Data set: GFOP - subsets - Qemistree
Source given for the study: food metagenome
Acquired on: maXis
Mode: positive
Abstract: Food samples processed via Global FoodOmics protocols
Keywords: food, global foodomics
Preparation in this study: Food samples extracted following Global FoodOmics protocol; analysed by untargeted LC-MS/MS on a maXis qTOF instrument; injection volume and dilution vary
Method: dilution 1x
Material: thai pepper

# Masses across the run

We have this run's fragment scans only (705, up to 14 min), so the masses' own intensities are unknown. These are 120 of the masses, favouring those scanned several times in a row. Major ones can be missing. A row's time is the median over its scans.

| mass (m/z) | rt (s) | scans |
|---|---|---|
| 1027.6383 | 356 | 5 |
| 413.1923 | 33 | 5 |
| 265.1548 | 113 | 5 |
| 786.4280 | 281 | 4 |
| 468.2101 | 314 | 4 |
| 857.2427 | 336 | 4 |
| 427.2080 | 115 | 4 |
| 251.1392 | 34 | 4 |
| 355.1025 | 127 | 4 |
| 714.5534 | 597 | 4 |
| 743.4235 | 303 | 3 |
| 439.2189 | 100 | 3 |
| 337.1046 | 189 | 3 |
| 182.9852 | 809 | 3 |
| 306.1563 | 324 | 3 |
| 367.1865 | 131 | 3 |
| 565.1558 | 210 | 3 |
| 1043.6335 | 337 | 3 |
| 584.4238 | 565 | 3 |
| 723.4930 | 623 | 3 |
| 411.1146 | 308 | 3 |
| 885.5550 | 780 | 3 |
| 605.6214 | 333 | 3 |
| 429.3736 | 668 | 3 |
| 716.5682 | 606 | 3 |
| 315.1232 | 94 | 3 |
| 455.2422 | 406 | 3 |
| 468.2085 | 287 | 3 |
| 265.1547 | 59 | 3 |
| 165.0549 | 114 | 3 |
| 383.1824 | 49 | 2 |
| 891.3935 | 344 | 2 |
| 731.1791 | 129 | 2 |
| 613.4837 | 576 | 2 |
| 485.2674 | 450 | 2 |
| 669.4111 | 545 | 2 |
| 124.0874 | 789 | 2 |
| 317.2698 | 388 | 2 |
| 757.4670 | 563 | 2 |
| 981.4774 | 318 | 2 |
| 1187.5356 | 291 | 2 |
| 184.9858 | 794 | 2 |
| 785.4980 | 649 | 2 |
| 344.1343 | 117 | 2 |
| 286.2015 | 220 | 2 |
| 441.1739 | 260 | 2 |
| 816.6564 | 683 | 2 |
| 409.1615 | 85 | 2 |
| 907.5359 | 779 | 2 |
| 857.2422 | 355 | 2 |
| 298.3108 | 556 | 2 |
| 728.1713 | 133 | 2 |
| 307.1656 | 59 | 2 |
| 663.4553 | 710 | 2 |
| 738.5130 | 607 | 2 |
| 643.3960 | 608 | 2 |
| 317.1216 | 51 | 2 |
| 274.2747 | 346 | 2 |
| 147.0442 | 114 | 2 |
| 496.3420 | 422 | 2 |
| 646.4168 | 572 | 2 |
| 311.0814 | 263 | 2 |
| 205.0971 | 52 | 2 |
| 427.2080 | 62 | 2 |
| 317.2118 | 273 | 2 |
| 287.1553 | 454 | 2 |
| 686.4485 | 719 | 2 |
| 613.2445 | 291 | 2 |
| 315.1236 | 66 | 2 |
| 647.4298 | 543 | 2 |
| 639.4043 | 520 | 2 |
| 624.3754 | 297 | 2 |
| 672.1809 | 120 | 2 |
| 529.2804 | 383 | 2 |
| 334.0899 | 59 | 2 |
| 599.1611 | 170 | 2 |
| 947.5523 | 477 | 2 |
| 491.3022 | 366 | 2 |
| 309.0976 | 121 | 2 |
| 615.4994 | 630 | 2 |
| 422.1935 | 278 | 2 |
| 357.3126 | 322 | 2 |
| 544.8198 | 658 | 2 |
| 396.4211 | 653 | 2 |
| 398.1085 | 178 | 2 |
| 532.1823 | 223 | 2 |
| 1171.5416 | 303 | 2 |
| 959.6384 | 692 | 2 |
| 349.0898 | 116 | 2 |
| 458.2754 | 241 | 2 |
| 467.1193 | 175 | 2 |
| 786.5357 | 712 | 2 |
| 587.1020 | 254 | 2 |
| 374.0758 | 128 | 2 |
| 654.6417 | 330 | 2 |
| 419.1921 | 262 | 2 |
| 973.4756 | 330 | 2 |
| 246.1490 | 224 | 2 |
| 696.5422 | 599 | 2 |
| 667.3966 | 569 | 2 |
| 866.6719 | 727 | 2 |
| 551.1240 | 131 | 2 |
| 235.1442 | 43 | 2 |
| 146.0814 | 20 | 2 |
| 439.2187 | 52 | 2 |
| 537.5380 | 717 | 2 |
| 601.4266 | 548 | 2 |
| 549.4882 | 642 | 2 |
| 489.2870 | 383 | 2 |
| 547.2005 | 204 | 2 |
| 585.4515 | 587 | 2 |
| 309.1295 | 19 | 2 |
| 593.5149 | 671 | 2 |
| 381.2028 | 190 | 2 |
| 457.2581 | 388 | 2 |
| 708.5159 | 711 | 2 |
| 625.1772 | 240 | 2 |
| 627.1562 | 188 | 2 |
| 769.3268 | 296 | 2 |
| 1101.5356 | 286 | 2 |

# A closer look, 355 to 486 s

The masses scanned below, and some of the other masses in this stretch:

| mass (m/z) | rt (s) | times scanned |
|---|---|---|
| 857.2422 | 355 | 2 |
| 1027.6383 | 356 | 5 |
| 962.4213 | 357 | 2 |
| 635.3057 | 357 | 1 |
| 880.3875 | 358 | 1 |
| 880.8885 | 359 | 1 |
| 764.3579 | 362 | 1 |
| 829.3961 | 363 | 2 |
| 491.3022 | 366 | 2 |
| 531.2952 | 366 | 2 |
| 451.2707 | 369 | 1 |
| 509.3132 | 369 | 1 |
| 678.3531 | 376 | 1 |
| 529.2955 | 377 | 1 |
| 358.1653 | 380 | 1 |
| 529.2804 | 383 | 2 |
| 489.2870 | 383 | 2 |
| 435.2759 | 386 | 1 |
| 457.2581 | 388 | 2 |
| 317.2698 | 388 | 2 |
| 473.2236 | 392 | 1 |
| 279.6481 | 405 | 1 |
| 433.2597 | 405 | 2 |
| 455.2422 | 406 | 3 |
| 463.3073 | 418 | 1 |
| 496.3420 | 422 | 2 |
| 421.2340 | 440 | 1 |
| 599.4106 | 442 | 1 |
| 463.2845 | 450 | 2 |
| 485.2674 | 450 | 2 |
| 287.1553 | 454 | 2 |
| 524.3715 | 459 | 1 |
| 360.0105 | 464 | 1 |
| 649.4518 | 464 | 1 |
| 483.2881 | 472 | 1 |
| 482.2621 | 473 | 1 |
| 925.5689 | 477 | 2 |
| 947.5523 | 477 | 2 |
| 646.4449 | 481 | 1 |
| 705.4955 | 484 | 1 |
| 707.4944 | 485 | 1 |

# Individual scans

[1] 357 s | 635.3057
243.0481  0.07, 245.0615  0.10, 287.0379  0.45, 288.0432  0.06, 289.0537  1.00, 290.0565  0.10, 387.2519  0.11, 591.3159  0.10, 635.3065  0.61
C31H48NaO12+; most likely C31H48O12 as [M+Na]+. No structure assigned. (p = 0.97).
Peak assignments:
635.3065 = C31H48NaO12+ (precursor)
591.3159 = C30H48NaO10+ loss of CO2
289.0537 = C9H14NaO9+
287.0379 = C9H12NaO9+
243.0481 = C8H12NaO7+

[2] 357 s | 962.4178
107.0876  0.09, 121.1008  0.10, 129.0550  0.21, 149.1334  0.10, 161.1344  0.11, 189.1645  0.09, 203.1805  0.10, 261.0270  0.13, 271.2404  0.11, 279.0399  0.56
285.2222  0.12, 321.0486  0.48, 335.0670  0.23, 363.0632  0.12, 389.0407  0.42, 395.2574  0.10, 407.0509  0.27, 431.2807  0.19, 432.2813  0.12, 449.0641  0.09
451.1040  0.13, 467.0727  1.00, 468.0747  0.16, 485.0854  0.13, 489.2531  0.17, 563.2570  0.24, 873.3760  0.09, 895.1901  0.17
Small ions: 149.1334 C11H17+, 129.0550 C6H9O3+, 121.1008 C9H13+. Formula: undetermined. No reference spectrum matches.

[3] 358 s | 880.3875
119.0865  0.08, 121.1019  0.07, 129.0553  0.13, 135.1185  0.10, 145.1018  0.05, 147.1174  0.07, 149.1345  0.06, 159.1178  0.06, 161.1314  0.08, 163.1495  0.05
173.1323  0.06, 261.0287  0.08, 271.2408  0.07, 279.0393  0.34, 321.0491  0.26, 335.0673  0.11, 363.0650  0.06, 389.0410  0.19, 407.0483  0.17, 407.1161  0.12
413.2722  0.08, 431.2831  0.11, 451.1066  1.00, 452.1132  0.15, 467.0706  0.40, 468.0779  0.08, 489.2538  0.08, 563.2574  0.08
Small ions: 173.1323 C13H17+, 159.1178 C12H15+, 147.1174 C11H15+, 145.1018 C11H13+, 129.0553 C6H9O3+, 121.1019 C9H13+, 119.0865 C9H11+. Formula: undetermined. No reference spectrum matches.

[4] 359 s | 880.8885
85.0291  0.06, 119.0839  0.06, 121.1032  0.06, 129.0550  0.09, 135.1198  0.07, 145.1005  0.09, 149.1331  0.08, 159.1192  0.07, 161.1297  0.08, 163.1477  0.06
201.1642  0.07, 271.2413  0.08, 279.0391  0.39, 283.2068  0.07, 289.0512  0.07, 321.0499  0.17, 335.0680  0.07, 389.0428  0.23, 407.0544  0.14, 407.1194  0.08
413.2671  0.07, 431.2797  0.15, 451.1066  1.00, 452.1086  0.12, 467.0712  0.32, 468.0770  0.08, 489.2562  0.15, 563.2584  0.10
Small ions: 163.1477 C12H19+, 149.1331 C11H17+, 129.0550 C6H9O3+, 85.0291 C4H5O2+. Formula: undetermined. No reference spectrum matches.

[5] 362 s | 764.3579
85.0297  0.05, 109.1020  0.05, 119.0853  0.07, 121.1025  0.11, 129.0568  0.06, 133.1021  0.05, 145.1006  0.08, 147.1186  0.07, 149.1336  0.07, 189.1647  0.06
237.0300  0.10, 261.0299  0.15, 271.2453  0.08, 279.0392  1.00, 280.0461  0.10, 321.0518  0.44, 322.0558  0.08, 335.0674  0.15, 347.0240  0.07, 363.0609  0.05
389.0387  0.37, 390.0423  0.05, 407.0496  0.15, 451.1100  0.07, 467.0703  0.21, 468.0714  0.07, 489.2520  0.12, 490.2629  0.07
Small ions: 145.1006 C11H13+, 119.0853 C9H11+. Formula: undetermined. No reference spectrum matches.

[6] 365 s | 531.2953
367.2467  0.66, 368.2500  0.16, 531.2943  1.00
C28H44NaO8+; most likely C28H44O8 as [M+Na]+. No structure assigned. This ion alone may not settle the call. (p = 0.79)

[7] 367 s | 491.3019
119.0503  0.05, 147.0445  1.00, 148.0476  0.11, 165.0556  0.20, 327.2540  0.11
C28H43O7+; most likely C28H42O7 as [M+H]+. No structure assigned. (p = 0.85).
Peak assignments:
327.2540 = C19H35O4+ loss of C9H8O3
165.0556 = C9H9O3+
147.0445 = C9H7O2+
119.0503 = C8H7O+

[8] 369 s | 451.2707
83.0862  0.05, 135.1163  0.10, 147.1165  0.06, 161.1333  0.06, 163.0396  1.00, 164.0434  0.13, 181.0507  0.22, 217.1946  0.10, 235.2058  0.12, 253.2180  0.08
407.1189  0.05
C25H39O7+; most likely C25H38O7 as [M+H]+. No structure assigned. (p = 0.98).
Possible structures for C25H38O7 [M+H]+ (probability):
O=C(O)CCCCCCCCC(CCCCCCO)OC(=O)C=Cc1ccc(O)c(O)c1 (in silico): 11%
none of these: 89%
Peak assignments:
235.2058 = C16H27O+
217.1946 = C16H25+
181.0507 = C9H9O4+
163.0396 = C9H7O3+
161.1333 = C12H17+
147.1165 = C11H15+
135.1163 = C10H15+
83.0862 = C6H11+

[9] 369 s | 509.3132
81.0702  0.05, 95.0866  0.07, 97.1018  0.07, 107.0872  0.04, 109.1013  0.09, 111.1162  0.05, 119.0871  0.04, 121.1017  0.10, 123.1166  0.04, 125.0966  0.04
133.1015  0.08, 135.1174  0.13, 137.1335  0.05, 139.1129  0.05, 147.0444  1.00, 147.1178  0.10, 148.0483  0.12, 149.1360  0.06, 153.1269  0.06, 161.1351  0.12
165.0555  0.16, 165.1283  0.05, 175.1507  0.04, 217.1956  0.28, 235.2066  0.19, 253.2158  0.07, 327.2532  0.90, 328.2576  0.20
Elutes with scan 6, and the two masses fit one molecule, C28H44O8, as [M+Na]+ there and [M+H]+ here. The ion is then C28H45O8+.
Peak assignments:
327.2532 = C19H35O4+ loss of C9H10O4
253.2158 = C16H29O2+
235.2066 = C16H27O+
217.1956 = C16H25+
165.1283 = C11H17O+
165.0555 = C9H9O3+
153.1269 = C10H17O+
147.1178 = C11H15+
147.0444 = C9H7O2+
139.1129 = C9H15O+
137.1335 = C10H17+
135.1174 = C10H15+
133.1015 = C10H13+
125.0966 = C8H13O+
123.1166 = C9H15+
121.1017 = C9H13+
111.1162 = C8H15+
109.1013 = C8H13+
97.1018 = C7H13+
95.0866 = C7H11+
81.0702 = C6H9+

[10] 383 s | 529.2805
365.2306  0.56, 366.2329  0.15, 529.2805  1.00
Ion formula probably C28H42NaO8+. A better scan would help confirm this. (p = 0.54).
Peak assignments:
529.2805 = C28H42NaO8+ (precursor)
365.2306 = C19H34NaO5+ loss of C9H8O3

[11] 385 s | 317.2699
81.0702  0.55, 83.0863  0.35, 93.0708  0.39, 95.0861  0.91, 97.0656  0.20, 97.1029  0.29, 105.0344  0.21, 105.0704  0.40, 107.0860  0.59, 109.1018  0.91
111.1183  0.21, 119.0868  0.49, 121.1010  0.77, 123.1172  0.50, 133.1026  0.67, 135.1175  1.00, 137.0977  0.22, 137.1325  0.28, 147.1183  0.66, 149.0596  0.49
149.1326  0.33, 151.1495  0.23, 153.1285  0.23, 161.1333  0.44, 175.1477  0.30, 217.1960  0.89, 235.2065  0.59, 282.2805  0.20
C18H37O4+; most likely C18H36O4 as [M+H]+. No structure assigned. (p = 0.92). Likely class: Fatty Acyls.
Possible structures for C18H36O4 [M+H]+ (probability):
9,18-dihydroxyoctadecanoic acid, O=C(O)CCCCCCCC(O)CCCCCCCCCO: 9%
11,18-dihydroxyoctadecanoic acid, O=C(O)CCCCCCCCCC(O)CCCCCCCO: 7%
10,18-dihydroxyoctadecanoic acid, O=C(O)CCCCCCCCC(O)CCCCCCCCO: 6%
none of these: 78%
Peak assignments:
235.2065 = C16H27O+
217.1960 = C16H25+
161.1333 = C12H17+
153.1285 = C10H17O+
149.1326 = C11H17+
137.1325 = C10H17+
135.1175 = C10H15+
123.1172 = C9H15+
121.1010 = C9H13+
109.1018 = C8H13+
107.0860 = C8H11+
105.0704 = C8H9+
97.0656 = C6H9O+
95.0861 = C7H11+
93.0708 = C7H9+
83.0863 = C6H11+
81.0702 = C6H9+

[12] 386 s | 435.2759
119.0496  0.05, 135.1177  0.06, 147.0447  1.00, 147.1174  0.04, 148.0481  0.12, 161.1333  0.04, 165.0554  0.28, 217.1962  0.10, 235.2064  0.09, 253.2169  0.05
C25H39O6+; most likely C25H38O6 as [M+H]+. No structure assigned. (p = 0.99).
Peak assignments:
253.2169 = C16H29O2+ loss of C9H10O4
235.2064 = C16H27O+
217.1962 = C16H25+
165.0554 = C9H9O3+
161.1333 = C12H17+
147.1174 = C11H15+
147.0447 = C9H7O2+
135.1177 = C10H15+
119.0496 = C8H7O+

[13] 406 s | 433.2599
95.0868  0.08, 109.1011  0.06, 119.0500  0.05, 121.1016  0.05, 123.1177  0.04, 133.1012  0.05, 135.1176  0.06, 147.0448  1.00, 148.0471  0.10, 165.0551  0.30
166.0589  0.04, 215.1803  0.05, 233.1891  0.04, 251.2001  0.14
C25H37O6+; most likely C25H36O6 as [M+H]+. No structure assigned. (p = 0.87).
Peak assignments:
251.2001 = C16H27O2+ loss of C9H10O4
215.1803 = C16H23+
165.0551 = C9H9O3+
147.0448 = C9H7O2+
135.1176 = C10H15+
133.1012 = C10H13+
123.1177 = C9H15+
121.1016 = C9H13+
119.0500 = C8H7O+
109.1011 = C8H13+

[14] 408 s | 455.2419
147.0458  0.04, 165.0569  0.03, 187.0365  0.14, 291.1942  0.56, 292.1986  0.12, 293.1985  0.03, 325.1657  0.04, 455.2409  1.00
Elutes with scan 13, and the two masses fit one molecule, C25H36O6, as [M+H]+ there and [M+Na]+ here. The ion is then C25H36NaO6+.
Peak assignments:
455.2409 = C25H36NaO6+ (precursor)
325.1657 = C17H25O6+ loss of C8H11Na
291.1942 = C16H28NaO3+ loss of C9H8O3
187.0365 = C9H8NaO3+

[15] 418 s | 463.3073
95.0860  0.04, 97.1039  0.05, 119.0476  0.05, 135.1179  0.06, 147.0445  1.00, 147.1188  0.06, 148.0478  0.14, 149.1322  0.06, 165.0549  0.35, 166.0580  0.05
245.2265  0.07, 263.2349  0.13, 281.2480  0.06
Ion formula probably C27H43O6+. (p = 0.76).
Peak assignments:
281.2480 = C18H33O2+ loss of C9H10O4
245.2265 = C18H29+
165.0549 = C9H9O3+
149.1322 = C11H17+
147.0445 = C9H7O2+
135.1179 = C10H15+
95.0860 = C7H11+

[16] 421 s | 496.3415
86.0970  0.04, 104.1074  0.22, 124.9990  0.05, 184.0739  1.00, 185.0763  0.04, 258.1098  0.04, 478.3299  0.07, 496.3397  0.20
lysophosphatidylcholine; LPC 16:0; C24H50NO7P; [M+H]+. The spectrum gives chain length, not branching or attachment site.
Peak assignments:
496.3397 = C24H51NO7P+ (precursor)
478.3299 = C24H49NO6P+ loss of H2O
258.1098 = C8H21NO6P+
184.0739 = C5H15NO4P+
104.1074 = C5H14NO+
86.0970 = C5H12N+

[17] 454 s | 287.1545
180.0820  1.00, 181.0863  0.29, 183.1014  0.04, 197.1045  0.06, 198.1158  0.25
Ranked ion formulas (unconfirmed): C20H19N2+, score 0.84. Top candidate: [M+H]+ of C20H18N2. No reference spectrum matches.

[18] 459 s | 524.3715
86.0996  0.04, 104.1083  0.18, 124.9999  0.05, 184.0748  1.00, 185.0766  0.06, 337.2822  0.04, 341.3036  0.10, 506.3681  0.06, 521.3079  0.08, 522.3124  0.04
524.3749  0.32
LPC 18:0, C26H54NO7P, [M+H]+; lysophosphatidylcholine by its class-specific fragments.
Peak assignments:
524.3749 = C26H55NO7P+ (precursor)
124.9999 = C2H6O4P+

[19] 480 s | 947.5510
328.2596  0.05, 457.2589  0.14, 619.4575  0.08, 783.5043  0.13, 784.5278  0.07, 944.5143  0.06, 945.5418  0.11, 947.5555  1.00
Ion formula probably C53H80NaO13+. (p = 0.59).
Possible structures for C53H80O13 [M+Na]+ (probability):
CCC(C(=O)OC)C1OC(C(C)C(OC(=O)C=Cc2ccc(O)cc2)C(C)C(=O)C(CC)C2OC3(C=CC(O)C4(CCC(C)(C5CCC(O)(CC)C(C)O5)O4)O3)C(C)CC2C)C(C)CC1C (in silico): 11%
none of these: 89%

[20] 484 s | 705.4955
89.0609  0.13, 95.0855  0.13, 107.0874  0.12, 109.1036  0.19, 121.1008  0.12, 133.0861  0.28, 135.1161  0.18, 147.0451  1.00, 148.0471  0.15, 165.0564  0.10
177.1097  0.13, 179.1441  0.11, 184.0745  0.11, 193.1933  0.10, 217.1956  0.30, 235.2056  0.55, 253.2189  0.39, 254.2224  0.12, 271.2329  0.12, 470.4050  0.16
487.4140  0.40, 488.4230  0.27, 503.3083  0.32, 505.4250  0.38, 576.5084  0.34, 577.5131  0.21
Small ions: 133.0861 C6H13O3+, 121.1008 C9H13+, 95.0855 C7H11+. Possible markers: 133.0861 (polyethylene glycol unit). Formula: undetermined. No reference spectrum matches.

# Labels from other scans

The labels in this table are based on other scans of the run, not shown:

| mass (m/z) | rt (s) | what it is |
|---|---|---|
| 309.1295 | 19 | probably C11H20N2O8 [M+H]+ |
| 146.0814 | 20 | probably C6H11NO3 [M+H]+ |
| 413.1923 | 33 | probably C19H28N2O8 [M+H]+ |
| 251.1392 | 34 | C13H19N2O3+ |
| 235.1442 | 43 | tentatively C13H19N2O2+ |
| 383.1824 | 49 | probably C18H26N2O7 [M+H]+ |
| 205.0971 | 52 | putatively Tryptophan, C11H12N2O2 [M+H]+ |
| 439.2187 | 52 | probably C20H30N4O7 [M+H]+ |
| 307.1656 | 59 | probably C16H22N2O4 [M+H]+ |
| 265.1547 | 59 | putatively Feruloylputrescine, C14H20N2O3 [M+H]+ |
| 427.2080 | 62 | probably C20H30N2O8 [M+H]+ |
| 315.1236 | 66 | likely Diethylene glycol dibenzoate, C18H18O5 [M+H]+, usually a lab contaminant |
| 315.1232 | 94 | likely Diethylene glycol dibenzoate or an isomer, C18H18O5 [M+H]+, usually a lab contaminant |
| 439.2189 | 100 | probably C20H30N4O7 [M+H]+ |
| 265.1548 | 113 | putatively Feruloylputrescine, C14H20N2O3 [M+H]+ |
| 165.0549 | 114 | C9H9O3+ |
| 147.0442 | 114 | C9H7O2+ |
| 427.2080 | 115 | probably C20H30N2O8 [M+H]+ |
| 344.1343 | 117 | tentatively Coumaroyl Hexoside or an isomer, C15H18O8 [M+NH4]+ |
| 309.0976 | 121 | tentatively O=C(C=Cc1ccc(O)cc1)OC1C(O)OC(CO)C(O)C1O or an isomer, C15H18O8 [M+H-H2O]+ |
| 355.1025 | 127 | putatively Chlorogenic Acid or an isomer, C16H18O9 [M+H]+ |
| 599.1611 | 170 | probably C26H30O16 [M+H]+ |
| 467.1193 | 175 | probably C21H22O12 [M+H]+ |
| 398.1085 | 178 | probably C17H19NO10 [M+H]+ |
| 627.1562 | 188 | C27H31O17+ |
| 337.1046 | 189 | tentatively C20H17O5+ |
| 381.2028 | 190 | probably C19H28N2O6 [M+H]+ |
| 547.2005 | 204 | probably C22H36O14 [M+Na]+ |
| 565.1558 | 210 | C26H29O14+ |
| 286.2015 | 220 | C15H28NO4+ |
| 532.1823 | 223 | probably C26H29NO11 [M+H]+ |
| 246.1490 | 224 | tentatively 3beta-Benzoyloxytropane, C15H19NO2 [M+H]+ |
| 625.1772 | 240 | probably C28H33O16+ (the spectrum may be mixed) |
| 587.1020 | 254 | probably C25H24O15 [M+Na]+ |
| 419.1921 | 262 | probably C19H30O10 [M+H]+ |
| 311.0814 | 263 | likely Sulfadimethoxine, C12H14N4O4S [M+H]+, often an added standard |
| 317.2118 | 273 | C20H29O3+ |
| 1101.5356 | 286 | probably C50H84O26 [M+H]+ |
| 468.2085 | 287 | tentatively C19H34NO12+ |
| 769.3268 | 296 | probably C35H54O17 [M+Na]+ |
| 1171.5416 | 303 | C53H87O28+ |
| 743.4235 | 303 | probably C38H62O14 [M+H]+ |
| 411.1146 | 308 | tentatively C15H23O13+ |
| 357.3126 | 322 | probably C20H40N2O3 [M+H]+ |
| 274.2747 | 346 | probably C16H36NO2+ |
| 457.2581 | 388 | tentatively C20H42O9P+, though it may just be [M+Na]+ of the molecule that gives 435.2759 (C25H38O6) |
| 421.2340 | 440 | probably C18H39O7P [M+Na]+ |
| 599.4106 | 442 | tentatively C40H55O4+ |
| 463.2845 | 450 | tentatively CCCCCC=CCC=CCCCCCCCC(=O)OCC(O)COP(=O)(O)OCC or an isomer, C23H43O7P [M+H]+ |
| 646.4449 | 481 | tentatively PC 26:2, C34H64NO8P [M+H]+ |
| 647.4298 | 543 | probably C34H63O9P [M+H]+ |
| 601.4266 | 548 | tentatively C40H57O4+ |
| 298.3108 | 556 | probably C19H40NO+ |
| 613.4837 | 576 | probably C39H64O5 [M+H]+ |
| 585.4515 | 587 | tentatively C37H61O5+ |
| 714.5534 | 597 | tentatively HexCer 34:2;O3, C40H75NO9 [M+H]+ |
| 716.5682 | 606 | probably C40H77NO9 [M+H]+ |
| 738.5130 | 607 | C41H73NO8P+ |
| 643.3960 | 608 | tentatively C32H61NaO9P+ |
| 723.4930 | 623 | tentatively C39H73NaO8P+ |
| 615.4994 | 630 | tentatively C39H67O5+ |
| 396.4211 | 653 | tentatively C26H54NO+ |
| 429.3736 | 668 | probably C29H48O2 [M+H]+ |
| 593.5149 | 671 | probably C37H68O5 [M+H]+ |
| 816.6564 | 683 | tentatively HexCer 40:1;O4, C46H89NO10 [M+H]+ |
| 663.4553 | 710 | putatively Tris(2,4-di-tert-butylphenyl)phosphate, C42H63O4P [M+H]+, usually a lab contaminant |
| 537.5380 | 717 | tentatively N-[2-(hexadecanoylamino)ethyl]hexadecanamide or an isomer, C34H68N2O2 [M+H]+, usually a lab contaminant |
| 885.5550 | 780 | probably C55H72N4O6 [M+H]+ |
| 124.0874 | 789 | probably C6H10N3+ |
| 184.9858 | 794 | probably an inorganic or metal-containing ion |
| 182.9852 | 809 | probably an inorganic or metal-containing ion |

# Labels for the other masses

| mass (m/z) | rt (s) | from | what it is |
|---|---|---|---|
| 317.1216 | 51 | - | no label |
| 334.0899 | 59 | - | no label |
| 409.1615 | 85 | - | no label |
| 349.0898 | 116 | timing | probably [M+Na]+ of the molecule that gives 344.1343 (tentatively Coumaroyl Hexoside or an isomer) |
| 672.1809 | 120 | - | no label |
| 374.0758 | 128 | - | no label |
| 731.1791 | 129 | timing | probably [2M+Na]+ of the molecule that gives 355.1025 (putatively Chlorogenic Acid or an isomer) |
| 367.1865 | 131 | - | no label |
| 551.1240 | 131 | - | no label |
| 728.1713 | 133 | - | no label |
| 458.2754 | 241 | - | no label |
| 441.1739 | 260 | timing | probably [M+Na]+ of the molecule that gives 419.1921 (C19H30O10) |
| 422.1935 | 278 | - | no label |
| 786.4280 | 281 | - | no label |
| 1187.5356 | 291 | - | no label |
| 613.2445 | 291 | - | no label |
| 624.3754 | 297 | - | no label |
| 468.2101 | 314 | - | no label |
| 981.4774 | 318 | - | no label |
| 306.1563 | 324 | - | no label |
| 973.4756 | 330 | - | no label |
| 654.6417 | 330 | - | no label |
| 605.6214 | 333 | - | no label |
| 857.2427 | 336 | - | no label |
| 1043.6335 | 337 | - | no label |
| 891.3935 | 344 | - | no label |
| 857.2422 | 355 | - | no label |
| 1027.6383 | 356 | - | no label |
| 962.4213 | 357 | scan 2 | no label |
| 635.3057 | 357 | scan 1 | probably C31H48O12 [M+Na]+ |
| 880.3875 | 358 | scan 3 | no label |
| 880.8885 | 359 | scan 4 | no label |
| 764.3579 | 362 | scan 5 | no label |
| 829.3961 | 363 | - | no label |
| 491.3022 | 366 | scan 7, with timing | probably [M+H-H2O]+ of the molecule that gives 509.3132 (C28H44O8) |
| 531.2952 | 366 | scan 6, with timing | probably [M+Na]+ of the molecule that gives 509.3132 (C28H44O8) |
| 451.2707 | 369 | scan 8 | probably C25H38O7 [M+H]+ |
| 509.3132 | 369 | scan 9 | probably C28H44O8 [M+H]+ |
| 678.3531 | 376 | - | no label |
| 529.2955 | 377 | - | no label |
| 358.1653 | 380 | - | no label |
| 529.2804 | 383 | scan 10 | tentatively C28H42NaO8+ |
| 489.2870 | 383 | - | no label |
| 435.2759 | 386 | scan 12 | probably C25H38O6 [M+H]+ |
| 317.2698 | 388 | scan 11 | probably C18H36O4 [M+H]+ |
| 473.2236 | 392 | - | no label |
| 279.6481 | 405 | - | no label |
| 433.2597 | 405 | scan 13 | probably C25H36O6 [M+H]+ |
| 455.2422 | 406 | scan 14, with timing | probably [M+Na]+ of the molecule that gives 433.2597 (C25H36O6) |
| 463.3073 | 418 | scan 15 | tentatively C27H43O6+ |
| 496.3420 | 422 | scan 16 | LPC 16:0, C24H50NO7P [M+H]+ |
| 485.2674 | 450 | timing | probably [M+Na]+ of the molecule that gives 463.2845 (tentatively CCCCCC=CCC=CCCCCCCCC(=O)OCC(O)COP(=O)(O)OCC or an isomer) |
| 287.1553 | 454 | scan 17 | no label |
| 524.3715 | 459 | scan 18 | LPC 18:0, C26H54NO7P [M+H]+ |
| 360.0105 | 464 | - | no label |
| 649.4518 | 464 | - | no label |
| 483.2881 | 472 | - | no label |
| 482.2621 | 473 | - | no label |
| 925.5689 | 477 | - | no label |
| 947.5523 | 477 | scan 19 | tentatively C53H80NaO13+ |
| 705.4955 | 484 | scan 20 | no label |
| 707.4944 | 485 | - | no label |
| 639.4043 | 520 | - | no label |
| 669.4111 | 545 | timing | probably [M+Na]+ of the molecule that gives 647.4298 (C34H63O9P) |
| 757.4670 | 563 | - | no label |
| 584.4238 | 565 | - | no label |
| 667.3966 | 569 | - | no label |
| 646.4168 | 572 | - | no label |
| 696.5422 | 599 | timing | probably [M+H-H2O]+ of the molecule that gives 714.5534 (tentatively HexCer 34:2;O3) |
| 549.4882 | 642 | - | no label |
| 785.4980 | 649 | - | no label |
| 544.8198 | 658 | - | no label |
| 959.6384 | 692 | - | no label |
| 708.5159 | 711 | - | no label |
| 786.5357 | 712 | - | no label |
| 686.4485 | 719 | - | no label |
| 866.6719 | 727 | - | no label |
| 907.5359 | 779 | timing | probably [M+Na]+ of the molecule that gives 885.5550 (C55H72N4O6) |

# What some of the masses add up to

- At 117 s, 2 masses probably come from one molecule, tentatively Coumaroyl Hexoside or an isomer (C15H18O8): 344.1343 [M+NH4]+ and 349.0898 [M+Na]+.
- At 127 s, 2 masses probably come from one molecule, putatively Chlorogenic Acid or an isomer (C16H18O9): 355.1025 [M+H]+ and 731.1791 [2M+Na]+.
- At 262 s, 2 masses probably come from one molecule, C19H30O10: 419.1921 [M+H]+ and 441.1739 [M+Na]+.
- At 369 s, 3 masses probably come from one molecule, C28H44O8: 509.3132 [M+H]+, 531.2952 [M+Na]+ and 491.3022 [M+H-H2O]+.
- At 405 s, 2 masses probably come from one molecule, C25H36O6: 433.2597 [M+H]+ and 455.2422 [M+Na]+.
- At 450 s, 2 masses probably come from one molecule, tentatively CCCCCC=CCC=CCCCCCCCC(=O)OCC(O)COP(=O)(O)OCC or an isomer (C23H43O7P): 463.2845 [M+H]+ and 485.2674 [M+Na]+.
- At 543 s, 2 masses probably come from one molecule, C34H63O9P: 647.4298 [M+H]+ and 669.4111 [M+Na]+.
- At 597 s, 2 masses probably come from one molecule, tentatively HexCer 34:2;O3 (C40H75NO9): 714.5534 [M+H]+ and 696.5422 [M+H-H2O]+.
- At 780 s, 2 masses probably come from one molecule, C55H72N4O6: 885.5550 [M+H]+ and 907.5359 [M+Na]+.